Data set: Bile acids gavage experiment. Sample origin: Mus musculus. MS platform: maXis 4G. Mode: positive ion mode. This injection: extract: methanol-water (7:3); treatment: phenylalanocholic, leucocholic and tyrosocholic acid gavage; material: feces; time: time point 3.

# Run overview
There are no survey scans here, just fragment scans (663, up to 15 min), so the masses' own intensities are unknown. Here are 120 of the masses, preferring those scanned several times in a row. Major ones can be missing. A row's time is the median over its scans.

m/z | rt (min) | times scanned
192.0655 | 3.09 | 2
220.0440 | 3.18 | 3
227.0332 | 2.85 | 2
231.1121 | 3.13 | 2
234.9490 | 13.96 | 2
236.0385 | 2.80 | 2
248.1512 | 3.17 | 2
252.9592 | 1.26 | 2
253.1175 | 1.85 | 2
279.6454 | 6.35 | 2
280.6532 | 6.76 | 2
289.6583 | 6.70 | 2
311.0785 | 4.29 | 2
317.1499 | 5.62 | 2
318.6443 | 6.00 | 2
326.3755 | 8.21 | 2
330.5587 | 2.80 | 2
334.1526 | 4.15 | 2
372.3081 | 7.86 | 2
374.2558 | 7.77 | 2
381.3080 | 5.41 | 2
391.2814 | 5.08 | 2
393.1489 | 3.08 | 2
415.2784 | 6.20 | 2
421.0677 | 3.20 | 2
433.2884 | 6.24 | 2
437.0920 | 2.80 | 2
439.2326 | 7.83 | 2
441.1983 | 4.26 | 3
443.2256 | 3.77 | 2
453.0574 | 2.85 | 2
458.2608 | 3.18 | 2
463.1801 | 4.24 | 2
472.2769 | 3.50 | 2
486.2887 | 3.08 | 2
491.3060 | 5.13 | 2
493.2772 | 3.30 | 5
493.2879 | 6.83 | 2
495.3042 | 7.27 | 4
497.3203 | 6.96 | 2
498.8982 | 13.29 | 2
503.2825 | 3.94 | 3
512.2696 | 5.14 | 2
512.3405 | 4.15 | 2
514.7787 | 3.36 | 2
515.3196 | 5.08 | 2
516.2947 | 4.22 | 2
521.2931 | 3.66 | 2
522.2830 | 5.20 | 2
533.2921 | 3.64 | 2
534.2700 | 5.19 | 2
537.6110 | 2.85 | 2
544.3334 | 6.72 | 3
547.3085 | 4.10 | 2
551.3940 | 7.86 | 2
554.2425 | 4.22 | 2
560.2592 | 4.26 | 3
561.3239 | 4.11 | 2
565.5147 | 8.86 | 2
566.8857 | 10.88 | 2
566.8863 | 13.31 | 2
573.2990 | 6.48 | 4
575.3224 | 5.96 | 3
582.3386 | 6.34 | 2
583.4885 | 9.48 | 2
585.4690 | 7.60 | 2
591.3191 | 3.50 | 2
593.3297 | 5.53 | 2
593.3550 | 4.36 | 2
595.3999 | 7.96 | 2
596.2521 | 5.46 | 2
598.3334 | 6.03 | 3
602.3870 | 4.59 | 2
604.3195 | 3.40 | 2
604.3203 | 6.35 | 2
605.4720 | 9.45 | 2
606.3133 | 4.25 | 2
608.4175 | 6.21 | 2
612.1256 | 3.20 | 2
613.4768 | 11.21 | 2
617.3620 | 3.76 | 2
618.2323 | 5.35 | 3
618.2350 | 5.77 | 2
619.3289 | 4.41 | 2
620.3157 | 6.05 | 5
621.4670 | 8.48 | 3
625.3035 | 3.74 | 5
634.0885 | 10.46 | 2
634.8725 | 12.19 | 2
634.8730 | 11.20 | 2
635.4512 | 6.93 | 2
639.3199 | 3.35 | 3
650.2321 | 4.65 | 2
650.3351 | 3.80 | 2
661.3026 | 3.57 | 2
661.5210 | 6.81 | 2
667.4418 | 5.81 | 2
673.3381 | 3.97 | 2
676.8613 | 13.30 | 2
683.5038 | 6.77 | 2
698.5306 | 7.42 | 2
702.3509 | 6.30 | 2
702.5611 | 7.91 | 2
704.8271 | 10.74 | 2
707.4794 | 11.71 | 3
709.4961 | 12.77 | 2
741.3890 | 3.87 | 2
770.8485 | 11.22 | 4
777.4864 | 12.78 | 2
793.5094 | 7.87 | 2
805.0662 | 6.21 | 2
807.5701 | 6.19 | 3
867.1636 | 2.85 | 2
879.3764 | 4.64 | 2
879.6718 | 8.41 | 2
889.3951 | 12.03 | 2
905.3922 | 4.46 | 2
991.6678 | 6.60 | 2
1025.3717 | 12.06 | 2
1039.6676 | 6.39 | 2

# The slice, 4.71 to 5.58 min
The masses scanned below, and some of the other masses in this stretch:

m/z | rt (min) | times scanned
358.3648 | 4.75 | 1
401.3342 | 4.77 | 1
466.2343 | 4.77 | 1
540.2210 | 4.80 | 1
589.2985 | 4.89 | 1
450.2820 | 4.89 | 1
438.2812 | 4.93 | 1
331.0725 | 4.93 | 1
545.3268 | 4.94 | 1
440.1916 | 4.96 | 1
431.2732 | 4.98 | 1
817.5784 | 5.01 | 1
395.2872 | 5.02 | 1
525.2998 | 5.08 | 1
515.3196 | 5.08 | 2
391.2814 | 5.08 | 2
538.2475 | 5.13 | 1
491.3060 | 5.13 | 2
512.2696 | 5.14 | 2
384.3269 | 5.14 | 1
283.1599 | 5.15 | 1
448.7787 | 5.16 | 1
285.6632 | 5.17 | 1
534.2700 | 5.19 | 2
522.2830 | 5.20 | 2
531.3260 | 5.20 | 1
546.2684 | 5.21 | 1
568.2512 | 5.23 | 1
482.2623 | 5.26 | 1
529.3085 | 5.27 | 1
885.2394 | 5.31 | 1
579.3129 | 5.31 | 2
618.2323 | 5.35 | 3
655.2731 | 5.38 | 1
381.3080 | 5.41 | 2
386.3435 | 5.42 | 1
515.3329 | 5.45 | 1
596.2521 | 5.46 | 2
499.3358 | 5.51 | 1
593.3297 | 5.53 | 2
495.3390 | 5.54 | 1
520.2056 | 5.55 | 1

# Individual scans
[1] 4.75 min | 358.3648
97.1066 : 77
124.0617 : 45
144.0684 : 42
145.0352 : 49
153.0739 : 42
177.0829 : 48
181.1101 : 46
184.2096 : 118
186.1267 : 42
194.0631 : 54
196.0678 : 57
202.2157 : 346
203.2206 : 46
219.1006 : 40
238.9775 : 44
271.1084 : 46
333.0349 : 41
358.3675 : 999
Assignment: Best ion formula, uncertain: C22H48NO2+.

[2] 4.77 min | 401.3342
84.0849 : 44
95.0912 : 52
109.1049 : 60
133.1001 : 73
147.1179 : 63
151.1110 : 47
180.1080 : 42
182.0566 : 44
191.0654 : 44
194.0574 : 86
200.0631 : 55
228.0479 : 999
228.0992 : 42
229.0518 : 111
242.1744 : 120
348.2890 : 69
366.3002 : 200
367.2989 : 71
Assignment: Losses from the precursor: H2O + NH3 to 366.3002. Small ions: 147.1179 C11H15+.

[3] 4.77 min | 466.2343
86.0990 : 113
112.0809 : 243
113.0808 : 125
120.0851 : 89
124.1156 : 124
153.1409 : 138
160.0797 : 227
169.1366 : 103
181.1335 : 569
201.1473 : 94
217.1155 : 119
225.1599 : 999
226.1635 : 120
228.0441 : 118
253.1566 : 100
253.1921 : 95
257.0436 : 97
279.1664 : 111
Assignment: Likely formula C23H35N3O5S ([M+H]+, ion C23H36N3O5S+). This scan alone may not settle the call.
Peak formulas, by exact mass: 120.0851 C5H14NS+ | 160.0797 C7H14NOS+ | 181.1335 C10H17N2O+ | 225.1599 C12H21N2O2+ | 253.1566 C13H21N2O3+ | 253.1921 C14H25N2O2+ | 279.1664 C16H25NOS+•

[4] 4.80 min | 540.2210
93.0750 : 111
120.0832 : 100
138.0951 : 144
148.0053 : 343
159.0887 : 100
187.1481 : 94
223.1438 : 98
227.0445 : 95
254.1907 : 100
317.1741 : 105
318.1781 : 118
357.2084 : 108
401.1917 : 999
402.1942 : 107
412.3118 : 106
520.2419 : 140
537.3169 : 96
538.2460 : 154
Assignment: Likely formula C24H39NO9S ([M+Na]+, ion C24H39NNaO9S+). This ion alone may not settle the call.
Peak formulas, by exact mass: 148.0053 C2H7NNaO3S+ | 401.1917 C19H31NO6S+•

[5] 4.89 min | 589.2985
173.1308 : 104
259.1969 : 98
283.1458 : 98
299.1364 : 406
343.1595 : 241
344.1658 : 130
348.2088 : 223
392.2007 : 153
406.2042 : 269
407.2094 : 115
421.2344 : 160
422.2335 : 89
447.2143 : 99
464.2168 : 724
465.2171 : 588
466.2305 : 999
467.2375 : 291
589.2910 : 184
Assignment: Best ion formula, uncertain: C33H41N4O6+. Likely class: Tetrapyrroles and derivatives.
Peak formulas, by exact mass: 173.1308 C8H17N2O2+ | 283.1458 C17H19N2O2+ | 299.1364 C12H19N4O5+ | 343.1595 C21H19N4O+ | 344.1658 C23H22NO2+ | 348.2088 C22H26N3O+ | 406.2042 C25H28NO4+ | 421.2344 C22H33N2O6+ | 466.2305 C30H30N2O3+• | 467.2375 C30H31N2O3+
Structure candidates for C33H40N4O6 [M+H]+, most likely first: 39% C=CC1=C(C)C(CC2=NC(=Cc3[nH]c(CC4NC(=O)C(C)=C4CC)c(C)c3CCC(=O)O)C(CCC(=O)O)=C2C)NC1=O | 61% not listed

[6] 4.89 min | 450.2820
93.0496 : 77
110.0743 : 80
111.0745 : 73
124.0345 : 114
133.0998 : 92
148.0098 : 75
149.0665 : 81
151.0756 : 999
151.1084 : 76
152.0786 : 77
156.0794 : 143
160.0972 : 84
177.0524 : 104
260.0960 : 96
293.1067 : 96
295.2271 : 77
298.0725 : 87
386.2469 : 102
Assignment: Best ion formula, uncertain: C25H40NO6+.
Peak formulas, by exact mass: 151.0756 C9H11O2+ | 160.0972 C7H14NO3+ | 295.2271 C18H31O3+ | 386.2469 C24H34O4+•

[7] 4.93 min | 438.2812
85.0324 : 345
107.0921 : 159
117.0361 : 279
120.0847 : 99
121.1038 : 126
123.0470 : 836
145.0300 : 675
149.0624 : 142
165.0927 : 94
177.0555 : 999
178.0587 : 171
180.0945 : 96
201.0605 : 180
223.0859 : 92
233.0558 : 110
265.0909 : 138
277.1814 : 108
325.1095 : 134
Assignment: Best ion formula, uncertain: C24H40NO6+. Some main peaks are unassigned, so the spectrum may be mixed.

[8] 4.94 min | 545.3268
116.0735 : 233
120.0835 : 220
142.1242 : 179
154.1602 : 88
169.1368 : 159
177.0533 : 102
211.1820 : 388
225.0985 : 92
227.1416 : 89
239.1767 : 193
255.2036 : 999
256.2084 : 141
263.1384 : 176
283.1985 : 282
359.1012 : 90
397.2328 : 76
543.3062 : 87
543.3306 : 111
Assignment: Small ions: 154.1602 C10H20N+, 142.1242 C8H16NO+.

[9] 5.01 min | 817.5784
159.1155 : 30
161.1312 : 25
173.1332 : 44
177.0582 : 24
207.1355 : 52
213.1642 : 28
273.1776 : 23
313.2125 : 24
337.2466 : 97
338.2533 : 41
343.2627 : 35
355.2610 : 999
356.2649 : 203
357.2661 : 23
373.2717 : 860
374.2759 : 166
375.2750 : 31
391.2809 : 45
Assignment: The ion is C48H81O10+. This scan alone may not settle the call.

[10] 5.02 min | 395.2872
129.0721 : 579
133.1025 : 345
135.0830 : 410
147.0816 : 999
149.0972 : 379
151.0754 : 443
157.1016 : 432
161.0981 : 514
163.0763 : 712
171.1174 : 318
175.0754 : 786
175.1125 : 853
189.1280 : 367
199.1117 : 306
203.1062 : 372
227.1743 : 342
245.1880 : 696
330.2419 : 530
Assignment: Best ion formula, uncertain: C22H39N2O4+. This spectrum alone may not be enough to confirm it.
Peak formulas, by exact mass: 133.1025 C10H13+ | 147.0816 C10H11O+ | 149.0972 C10H13O+ | 151.0754 C9H11O2+ | 157.1016 C12H13+ | 161.0981 C11H13O+ | 163.0763 C10H11O2+ | 171.1174 C13H15+ | 175.0754 C11H11O2+ | 175.1125 C12H15O+ | 189.1280 C13H17O+ | 199.1117 C14H15O+ | 203.1062 C13H15O2+ | 245.1880 C12H25N2O3+

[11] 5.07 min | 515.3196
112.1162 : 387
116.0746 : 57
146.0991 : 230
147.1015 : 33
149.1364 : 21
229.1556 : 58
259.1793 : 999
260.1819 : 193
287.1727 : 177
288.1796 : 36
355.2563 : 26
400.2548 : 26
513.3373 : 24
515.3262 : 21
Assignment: Best ion formula, uncertain: C28H43N4O5+. This scan alone may not settle the call.
Peak formulas, by exact mass: 229.1556 C11H21N2O3+ | 287.1727 C12H23N4O4+ | 515.3262 C28H43N4O5+ (precursor)
Structure candidates for C28H42N4O5 [M+H]+, most likely first: 10% CC(C)CC1NCCN(C(Cc2ccccc2)C(=O)N2CCC(CC(N)=O)C2C(=O)OC(C)(C)C)C1=O | 90% not listed

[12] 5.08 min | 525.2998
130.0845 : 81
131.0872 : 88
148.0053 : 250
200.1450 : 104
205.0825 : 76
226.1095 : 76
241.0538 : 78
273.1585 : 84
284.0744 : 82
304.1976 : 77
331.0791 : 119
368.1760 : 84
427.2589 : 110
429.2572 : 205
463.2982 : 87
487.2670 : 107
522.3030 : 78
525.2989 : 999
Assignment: Small ions: 131.0872 C10H11+.

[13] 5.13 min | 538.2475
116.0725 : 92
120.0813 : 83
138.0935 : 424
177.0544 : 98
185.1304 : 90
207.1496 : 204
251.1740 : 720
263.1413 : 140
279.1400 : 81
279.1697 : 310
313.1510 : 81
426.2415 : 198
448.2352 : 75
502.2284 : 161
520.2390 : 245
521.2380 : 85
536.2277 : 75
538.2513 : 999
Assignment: Small ions: 120.0813 C8H10N+, 116.0725 C5H10NO2+.

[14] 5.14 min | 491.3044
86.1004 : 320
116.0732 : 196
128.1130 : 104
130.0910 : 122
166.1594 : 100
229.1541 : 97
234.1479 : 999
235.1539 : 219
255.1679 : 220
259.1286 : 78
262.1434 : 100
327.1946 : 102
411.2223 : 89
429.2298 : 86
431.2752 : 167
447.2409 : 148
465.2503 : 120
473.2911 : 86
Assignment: Best ion formula, uncertain: C27H43N2O6+. This scan alone may not settle the call.

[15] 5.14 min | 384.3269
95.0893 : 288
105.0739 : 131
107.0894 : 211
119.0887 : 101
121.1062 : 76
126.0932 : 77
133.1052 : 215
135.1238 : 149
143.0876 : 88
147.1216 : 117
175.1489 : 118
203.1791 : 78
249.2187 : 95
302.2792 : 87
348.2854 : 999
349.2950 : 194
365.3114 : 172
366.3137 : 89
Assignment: Tentative formulas, best first: C23H46NOS+ 0.26. Losses from the precursor: H2O + NH3 to 349.2950. Small ions: 126.0932 C7H12NO+.

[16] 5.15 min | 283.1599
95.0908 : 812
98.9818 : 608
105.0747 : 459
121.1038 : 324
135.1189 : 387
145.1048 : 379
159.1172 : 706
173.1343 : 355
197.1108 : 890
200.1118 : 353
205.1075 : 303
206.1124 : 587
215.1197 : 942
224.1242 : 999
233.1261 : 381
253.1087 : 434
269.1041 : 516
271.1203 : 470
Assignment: Small ions: 173.1343 C13H17+.

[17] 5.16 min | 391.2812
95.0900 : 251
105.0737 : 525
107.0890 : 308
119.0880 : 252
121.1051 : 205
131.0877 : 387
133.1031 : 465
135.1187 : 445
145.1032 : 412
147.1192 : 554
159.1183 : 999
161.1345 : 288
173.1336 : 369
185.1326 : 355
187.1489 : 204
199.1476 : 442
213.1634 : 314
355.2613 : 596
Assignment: Likely formula C24H38O4 ([M+H]+, ion C24H39O4+).

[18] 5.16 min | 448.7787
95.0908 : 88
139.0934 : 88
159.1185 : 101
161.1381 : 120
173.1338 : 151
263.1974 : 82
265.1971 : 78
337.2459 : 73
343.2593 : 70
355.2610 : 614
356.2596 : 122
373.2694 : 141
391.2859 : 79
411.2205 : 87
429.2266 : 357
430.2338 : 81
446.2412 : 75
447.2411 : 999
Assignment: Small ions: 173.1338 C13H17+, 159.1185 C12H15+.

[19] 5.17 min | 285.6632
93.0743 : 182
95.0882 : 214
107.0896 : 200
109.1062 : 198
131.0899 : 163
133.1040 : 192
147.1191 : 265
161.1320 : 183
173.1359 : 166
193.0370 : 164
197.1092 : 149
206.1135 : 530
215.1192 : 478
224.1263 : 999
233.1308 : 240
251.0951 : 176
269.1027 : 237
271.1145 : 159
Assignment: No annotation.

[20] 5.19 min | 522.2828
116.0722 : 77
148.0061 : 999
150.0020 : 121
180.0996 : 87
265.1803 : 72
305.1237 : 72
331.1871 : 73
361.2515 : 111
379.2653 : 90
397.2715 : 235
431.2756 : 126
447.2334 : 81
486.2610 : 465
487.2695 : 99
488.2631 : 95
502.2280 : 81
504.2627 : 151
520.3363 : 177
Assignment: [M+Na]+ of C26H45NO6S; a weak lead is Taurodeoxycholic acid, CC(CCC(=O)NCCS(=O)(=O)O)C1CCC2C3CCC4CC(O)CCC4(C)C3CC(O)C12C or something close to it. Likely class: Steroids and steroid derivatives.
Peak formulas, by exact mass: 116.0722 C5H10NO2+ | 148.0061 C4H6NO3S+ | 180.0996 C8H15NNaO2+ | 397.2715 C24H38NaO3+
Structure candidates for C26H45NO6S [M+Na]+, most likely first: 36% Taurodeoxycholic acid, CC(CCC(=O)NCCS(=O)(=O)O)C1CCC2C3CCC4CC(O)CCC4(C)C3CC(O)C12C | 3% Taurochenodeoxycholic acid, CC(CCC(=O)NCCS(=O)(=O)O)C1CCC2C3C(O)CC4CC(O)CCC4(C)C3CCC12C | 61% not listed

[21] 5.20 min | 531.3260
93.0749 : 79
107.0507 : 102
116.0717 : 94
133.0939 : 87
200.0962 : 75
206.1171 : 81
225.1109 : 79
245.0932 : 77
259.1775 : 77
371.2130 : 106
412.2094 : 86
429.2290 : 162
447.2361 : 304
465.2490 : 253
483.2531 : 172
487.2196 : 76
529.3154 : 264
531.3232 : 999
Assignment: Tentative formulas, best first: C26H47N2O9+ 0.18. Small ions: 116.0717 C5H10NO2+, 107.0507 C7H7O+.

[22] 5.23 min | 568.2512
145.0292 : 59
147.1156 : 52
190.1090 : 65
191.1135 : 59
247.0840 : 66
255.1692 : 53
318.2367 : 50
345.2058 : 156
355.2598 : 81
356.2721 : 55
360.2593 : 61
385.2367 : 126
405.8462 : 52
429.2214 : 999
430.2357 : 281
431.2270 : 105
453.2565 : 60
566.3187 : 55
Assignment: Likely formula C26H43NO9S ([M+Na]+, ion C26H43NNaO9S+). This ion alone may not settle the call.
Peak formulas, by exact mass: 190.1090 C8H16NO4+ | 247.0840 C10H15O7+ | 360.2593 C19H38NO3S+ | 429.2214 C21H35NO6S+•

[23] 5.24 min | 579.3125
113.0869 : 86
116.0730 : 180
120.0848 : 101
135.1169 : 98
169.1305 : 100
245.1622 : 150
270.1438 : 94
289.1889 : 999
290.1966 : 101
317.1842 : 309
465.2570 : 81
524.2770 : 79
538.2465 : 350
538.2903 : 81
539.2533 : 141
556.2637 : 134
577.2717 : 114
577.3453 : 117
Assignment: Likely formula C32H42N4O6 ([M+H]+, ion C32H43N4O6+). This scan alone may not settle the call.
Peak formulas, by exact mass: 135.1169 C10H15+ | 245.1622 C10H21N4O3+ | 289.1889 C12H25N4O4+ | 317.1842 C13H25N4O5+ | 465.2570 C31H33N2O2+ | 524.2770 C29H38N3O6+ (C3H5N lost) | 538.2903 C30H40N3O6+ (C2H3N lost)

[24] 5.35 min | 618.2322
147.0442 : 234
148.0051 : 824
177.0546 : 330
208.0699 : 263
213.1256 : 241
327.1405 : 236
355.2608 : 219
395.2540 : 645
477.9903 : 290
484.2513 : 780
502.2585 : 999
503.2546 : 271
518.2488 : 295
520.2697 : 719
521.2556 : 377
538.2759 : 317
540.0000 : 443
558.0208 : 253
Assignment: Best ion formula, uncertain: C26H45NNaO10S2+. Likely class: Steroids and steroid derivatives.
Peak formulas, by exact mass: 147.0442 C9H7O2+ | 148.0051 C2H7NNaO3S+ | 177.0546 C10H9O3+ | 213.1256 C13H18NaO+ | 355.2608 C22H36NaO2+ | 503.2546 C25H43O6S2+ | 521.2556 C26H42NaO7S+ (H3NO3S lost) | 538.2759 C26H43NaO10+•

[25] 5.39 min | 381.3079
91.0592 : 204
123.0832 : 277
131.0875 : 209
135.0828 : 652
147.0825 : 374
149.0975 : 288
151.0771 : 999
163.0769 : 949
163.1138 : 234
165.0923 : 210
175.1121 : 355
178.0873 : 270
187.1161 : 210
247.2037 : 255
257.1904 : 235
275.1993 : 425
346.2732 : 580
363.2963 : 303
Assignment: Best ion formula, uncertain: C22H41N2O3+.
Peak formulas, by exact mass: 131.0875 C10H11+ | 147.0825 C10H11O+ | 149.0975 C10H13O+ | 151.0771 C9H11O2+ | 163.0769 C10H11O2+ | 163.1138 C11H15O+ | 165.0923 C10H13O2+ | 175.1121 C12H15O+ | 178.0873 C10H12NO2+ | 247.2037 C12H27N2O3+

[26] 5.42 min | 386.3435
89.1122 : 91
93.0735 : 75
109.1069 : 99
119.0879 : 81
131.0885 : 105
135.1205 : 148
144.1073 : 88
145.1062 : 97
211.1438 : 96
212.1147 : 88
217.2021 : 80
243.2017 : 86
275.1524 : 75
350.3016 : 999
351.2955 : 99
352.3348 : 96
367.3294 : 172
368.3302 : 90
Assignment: Tentative formulas, best first: C23H48NOS+ 0.18.

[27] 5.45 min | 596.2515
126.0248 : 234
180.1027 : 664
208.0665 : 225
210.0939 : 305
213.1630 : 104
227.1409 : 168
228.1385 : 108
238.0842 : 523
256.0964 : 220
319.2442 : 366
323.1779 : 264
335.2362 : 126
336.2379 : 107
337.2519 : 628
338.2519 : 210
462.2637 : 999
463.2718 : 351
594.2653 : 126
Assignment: [M+H]+ of C26H45NO10S2; a weak lead is 3-Sulfocholyltaurine, CC(CCC(=O)NCCS(=O)(=O)O)C1CCC2C3C(O)CC4CC(OS(=O)(=O)O)CCC4(C)C3CC(O)C12C or something close to it. Likely class: Steroids and steroid derivatives.
Peak formulas, by exact mass: 180.1027 C10H14NO2+ | 208.0665 C7H14NO4S+ | 210.0939 C14H12NO+ | 228.1385 C15H18NO+ | 319.2442 C24H31+ | 335.2362 C24H31O+ | 337.2519 C24H33O+ | 463.2718 C23H43O7S+
Structure candidates for C26H45NO10S2 [M+H]+, most likely first: 35% 3-Sulfocholyltaurine, CC(CCC(=O)NCCS(=O)(=O)O)C1CCC2C3C(O)CC4CC(OS(=O)(=O)O)CCC4(C)C3CC(O)C12C | 5% CC(CCC(=O)NCCS(=O)(=O)O)C1CCC2C3C(OS(=O)(=O)O)CC4CC(O)CCC4(C)C3CC(O)C12C | 3% CC(CCC(=O)NCCS(=O)(=O)O)C1CCC2C3C(O)CC4CC(O)CCC4(C)C3CC(OS(=O)(=O)O)C12C (in silico) | 57% not listed

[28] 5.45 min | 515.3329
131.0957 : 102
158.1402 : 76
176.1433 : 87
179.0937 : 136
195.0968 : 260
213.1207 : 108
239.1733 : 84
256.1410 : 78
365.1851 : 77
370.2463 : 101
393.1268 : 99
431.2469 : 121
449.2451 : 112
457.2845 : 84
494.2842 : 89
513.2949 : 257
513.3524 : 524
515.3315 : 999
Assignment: Small ions: 158.1402 C6H16N5+.

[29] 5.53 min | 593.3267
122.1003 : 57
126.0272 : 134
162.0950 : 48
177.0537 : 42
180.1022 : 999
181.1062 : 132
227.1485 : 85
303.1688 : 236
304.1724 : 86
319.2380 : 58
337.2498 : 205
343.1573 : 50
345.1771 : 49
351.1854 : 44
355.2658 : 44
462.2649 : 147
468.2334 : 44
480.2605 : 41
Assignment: Best ion formula, uncertain: C33H45N4O6+. This scan alone may not settle the call.
Peak formulas, by exact mass: 180.1022 C10H14NO2+ | 303.1688 C12H23N4O5+ | 337.2498 C19H33N2O3+ | 345.1771 C14H25N4O6+ | 351.1854 C20H23N4O2+ | 355.2658 C24H35O2+
Structure candidates for C33H44N4O6 [M+H]+, most likely first: 30% Urobilinogen, CCC1=C(C)C(Cc2[nH]c(Cc3[nH]c(CC4NC(=O)C(C)=C4CC)c(C)c3CCC(=O)O)c(CCC(=O)O)c2C)NC1=O | 3% CCC1=C(C)C(Cc2[nH]c(Cc3[nH]c(CC4NC(=O)C(CC)=C4C)c(C)c3CCC(=O)O)c(CCC(=O)O)c2C)NC1=O | 67% not listed

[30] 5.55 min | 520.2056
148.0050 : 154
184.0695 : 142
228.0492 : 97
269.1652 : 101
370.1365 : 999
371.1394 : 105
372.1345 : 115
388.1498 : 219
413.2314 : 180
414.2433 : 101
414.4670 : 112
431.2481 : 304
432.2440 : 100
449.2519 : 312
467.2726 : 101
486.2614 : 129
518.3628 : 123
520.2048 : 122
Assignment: Unassigned.

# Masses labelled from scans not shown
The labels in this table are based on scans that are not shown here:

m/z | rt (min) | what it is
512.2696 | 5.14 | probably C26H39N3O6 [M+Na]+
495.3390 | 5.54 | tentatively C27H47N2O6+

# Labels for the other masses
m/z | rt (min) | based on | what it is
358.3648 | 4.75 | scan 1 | tentatively C22H48NO2+
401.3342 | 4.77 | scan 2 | unknown
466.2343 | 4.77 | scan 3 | probably C23H35N3O5S [M+H]+
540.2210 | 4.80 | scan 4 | probably C24H39NO9S [M+Na]+
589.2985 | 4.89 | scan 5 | tentatively C33H41N4O6+
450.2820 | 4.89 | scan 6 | tentatively C25H40NO6+
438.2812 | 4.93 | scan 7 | tentatively C24H40NO6+ (the spectrum may be mixed)
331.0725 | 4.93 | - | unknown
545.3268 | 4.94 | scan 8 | unknown
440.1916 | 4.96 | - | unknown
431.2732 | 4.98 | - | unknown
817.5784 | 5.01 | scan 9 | probably C48H81O10+
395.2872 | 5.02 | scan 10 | tentatively C22H39N2O4+
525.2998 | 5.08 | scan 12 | unknown
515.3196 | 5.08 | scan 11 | tentatively C28H43N4O5+
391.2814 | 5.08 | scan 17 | probably C24H38O4 [M+H]+
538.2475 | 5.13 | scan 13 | unknown
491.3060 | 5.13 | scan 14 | tentatively C27H43N2O6+
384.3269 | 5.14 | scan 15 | unknown
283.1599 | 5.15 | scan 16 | unknown
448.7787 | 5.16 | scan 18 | unknown
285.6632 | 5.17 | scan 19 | unknown
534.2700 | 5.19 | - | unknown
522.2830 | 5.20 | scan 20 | tentatively Taurodeoxycholic acid or an isomer, C26H45NO6S [M+Na]+
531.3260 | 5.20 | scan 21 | unknown
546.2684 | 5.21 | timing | probably [M+H]+ of the molecule that gives 568.2512 (C26H43NO9S)
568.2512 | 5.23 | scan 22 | probably C26H43NO9S [M+Na]+
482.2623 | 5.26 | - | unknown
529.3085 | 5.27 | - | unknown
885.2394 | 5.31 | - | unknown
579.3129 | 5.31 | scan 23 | probably C32H42N4O6 [M+H]+
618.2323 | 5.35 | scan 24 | tentatively C26H45NNaO10S2+
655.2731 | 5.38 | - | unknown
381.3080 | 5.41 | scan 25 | tentatively C22H41N2O3+
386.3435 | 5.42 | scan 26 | unknown
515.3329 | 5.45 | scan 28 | unknown
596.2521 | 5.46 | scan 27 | tentatively 3-Sulfocholyltaurine or an isomer, C26H45NO10S2 [M+H]+
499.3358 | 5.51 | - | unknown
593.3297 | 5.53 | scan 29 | tentatively C33H45N4O6+
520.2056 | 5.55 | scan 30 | unknown

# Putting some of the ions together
- At 5.23 min, 2 masses probably come from one molecule, C26H43NO9S: 568.2512 [M+Na]+ and 546.2684 [M+H]+.